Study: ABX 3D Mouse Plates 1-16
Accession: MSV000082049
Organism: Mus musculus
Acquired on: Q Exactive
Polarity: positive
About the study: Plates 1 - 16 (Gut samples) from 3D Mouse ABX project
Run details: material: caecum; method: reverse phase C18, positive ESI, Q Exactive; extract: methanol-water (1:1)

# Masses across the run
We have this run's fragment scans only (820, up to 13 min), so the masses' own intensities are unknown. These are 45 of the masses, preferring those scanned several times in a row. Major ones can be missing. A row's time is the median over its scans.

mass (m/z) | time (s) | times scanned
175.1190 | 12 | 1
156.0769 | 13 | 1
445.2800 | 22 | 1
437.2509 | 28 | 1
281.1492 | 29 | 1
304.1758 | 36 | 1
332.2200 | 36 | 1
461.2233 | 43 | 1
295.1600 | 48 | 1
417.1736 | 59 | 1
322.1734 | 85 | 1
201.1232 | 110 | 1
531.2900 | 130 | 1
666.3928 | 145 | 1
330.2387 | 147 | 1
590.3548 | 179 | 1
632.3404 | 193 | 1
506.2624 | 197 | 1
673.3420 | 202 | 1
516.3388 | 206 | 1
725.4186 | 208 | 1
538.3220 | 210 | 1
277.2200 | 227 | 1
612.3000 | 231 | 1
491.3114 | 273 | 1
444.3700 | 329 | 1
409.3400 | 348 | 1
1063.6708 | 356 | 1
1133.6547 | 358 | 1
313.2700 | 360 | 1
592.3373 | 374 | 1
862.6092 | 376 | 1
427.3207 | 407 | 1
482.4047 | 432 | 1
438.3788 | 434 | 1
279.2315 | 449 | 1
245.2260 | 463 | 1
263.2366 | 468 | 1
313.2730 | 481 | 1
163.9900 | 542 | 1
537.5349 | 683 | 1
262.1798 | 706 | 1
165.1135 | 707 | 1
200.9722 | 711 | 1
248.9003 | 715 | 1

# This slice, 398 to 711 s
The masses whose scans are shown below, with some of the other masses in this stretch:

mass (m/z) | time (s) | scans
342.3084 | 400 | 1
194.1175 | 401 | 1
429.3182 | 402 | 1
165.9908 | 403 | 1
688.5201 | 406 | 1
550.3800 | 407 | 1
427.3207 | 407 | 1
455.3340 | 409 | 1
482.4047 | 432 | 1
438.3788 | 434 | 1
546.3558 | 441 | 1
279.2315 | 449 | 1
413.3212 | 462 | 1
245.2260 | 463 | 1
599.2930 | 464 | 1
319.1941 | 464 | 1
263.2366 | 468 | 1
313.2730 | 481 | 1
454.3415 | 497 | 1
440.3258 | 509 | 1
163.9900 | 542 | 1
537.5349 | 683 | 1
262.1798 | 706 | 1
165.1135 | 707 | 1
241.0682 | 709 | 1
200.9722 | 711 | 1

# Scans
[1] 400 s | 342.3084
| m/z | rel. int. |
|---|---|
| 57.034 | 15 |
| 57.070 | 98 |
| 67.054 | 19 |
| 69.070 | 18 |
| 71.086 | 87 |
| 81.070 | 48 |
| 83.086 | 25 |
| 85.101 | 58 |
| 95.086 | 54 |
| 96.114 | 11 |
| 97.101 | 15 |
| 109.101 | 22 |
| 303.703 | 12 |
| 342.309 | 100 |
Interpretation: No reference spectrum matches. No confident formula. Fragments with one fitting formula: 109.101 C8H13+, 97.101 C7H13+, 95.086 C7H11+, 85.101 C6H13+, 83.086 C6H11+, 81.070 C6H9+, 71.086 C5H11+, 69.070 C5H9+, 67.054 C5H7+, 57.070 C4H9+, 57.034 C3H5O+.

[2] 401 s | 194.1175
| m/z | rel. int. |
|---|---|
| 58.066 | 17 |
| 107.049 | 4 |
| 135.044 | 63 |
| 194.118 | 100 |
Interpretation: [M]+ of C11H16NO2; best candidate, uncertain: (4-carboxyphenyl)methyl-trimethylazanium, C[N+](C)(C)Cc1ccc(C(=O)O)cc1. Estimated probability 0.58.
Peak assignments: 58.066 C3H8N+; 107.049 C7H7O+ loss of C4H9NO; 135.044 C8H7O2+ loss of C3H9N; 194.118 precursor
Structure candidates for C11H16NO2 [M]+, most likely first: 58% (4-carboxyphenyl)methyl-trimethylazanium, C[N+](C)(C)Cc1ccc(C(=O)O)cc1; 6% (3-carboxyphenyl)methyl-trimethylazanium, C[N+](C)(C)Cc1cccc(C(=O)O)c1; 36% something else

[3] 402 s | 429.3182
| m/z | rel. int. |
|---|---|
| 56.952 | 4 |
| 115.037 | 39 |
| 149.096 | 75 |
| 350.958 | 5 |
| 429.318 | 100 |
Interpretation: Ion formula probably C22H46NaO6+. Estimated probability 0.57.
Peak assignments: 115.037 C3H8NaO3+; 149.096 C10H13O+; 429.318 precursor

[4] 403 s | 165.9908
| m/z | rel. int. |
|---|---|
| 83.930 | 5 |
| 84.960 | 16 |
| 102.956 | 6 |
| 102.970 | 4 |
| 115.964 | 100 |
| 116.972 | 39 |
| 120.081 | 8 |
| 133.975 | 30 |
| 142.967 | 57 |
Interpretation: Likely inorganic or metal-containing ion. Estimated probability 0.80.

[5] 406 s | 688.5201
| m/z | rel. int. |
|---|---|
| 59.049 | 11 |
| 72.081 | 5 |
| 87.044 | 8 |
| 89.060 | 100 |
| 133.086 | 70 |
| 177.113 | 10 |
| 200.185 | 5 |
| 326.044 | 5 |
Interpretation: C34H74NO12+; most likely C34H70O12 as [M+NH4]+. No structure assigned. Estimated probability 0.86.
Peak assignments: 59.049 C3H7O+; 87.044 C4H7O2+; 89.060 C4H9O2+; 133.086 C6H13O3+; 177.113 C8H17O4+
Structure candidates for C34H70O12 [M+NH4]+, most likely first: 36% CCCCCCCCCCCCOCCOCCOCCOCCOCCOCCOCCOCCOCCOCCOCCO; 4% CCCCCCCCCCC(C)OCCOCCOCCOCCOCCOCCOCCOCCOCCOCCOCCO (in silico); 60% something else

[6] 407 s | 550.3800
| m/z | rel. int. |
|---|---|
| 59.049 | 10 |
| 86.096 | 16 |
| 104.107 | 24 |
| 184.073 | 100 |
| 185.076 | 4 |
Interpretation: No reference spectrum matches. No confident formula. Fragments with one fitting formula: 104.107 C5H14NO+, 86.096 C5H12N+, 59.049 C3H7O+.

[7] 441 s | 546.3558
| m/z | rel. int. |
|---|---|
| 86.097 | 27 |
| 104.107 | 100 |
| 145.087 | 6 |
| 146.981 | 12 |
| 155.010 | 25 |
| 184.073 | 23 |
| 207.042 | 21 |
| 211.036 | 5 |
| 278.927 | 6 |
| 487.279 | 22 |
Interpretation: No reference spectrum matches. No confident formula. Fragments with one fitting formula: 104.107 C5H14NO+, 86.097 C5H12N+.

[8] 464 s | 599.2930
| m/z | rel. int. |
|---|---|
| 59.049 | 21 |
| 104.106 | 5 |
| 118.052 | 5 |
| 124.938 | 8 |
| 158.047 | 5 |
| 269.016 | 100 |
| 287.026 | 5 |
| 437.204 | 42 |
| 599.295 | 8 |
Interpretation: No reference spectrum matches. No confident formula. Fragments with one fitting formula: 104.106 C5H14NO+, 59.049 C3H7O+.

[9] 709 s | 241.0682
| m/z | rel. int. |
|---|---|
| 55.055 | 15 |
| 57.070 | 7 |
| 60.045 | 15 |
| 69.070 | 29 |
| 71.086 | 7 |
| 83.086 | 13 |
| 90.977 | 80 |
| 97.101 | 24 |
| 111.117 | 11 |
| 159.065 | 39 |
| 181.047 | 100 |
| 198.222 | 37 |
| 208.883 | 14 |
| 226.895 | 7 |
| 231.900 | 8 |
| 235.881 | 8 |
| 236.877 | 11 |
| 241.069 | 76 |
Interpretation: C9H14NaO6+; most likely C9H14O6 as [M+Na]+. No structure assigned. Estimated probability 0.86.
Peak assignments: 55.055 C4H7+; 57.070 C4H9+; 69.070 C5H9+; 71.086 C5H11+; 83.086 C6H11+; 159.065 C7H11O4+ loss of C2H3NaO2; 181.047 C7H10NaO4+ loss of C2H4O2; 241.069 precursor
Structure candidates for C9H14O6 [M+Na]+, most likely first: 34% triacetin, CC(=O)OCC(COC(C)=O)OC(C)=O; 66% something else

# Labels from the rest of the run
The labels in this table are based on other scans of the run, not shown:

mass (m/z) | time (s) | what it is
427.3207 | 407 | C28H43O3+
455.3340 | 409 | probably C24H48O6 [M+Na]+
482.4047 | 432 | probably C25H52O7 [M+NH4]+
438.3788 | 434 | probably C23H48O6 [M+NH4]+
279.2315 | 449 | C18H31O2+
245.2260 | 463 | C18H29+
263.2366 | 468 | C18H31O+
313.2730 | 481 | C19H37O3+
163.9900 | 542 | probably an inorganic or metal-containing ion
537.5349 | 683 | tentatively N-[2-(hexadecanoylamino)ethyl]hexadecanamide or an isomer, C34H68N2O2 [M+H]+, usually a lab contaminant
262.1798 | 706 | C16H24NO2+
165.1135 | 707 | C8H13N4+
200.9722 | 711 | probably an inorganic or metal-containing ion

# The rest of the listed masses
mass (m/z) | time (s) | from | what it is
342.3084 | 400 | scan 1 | unlabelled
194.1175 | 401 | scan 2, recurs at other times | tentatively (4-carboxyphenyl)methyl-trimethylazanium, C11H16NO2 [M]+, usually a lab contaminant (perhaps background, or a peak's tail)
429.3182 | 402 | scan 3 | tentatively C22H46NaO6+
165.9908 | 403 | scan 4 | probably an inorganic or metal-containing ion
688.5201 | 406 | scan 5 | probably C34H70O12 [M+NH4]+, in a PEG-type series, so probably a contaminant
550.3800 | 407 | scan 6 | unlabelled
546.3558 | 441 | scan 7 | unlabelled
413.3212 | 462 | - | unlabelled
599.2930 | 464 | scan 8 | unlabelled
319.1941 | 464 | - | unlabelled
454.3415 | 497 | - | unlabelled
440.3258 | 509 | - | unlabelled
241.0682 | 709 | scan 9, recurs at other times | probably C9H14O6 [M+Na]+ (perhaps background, or a peak's tail)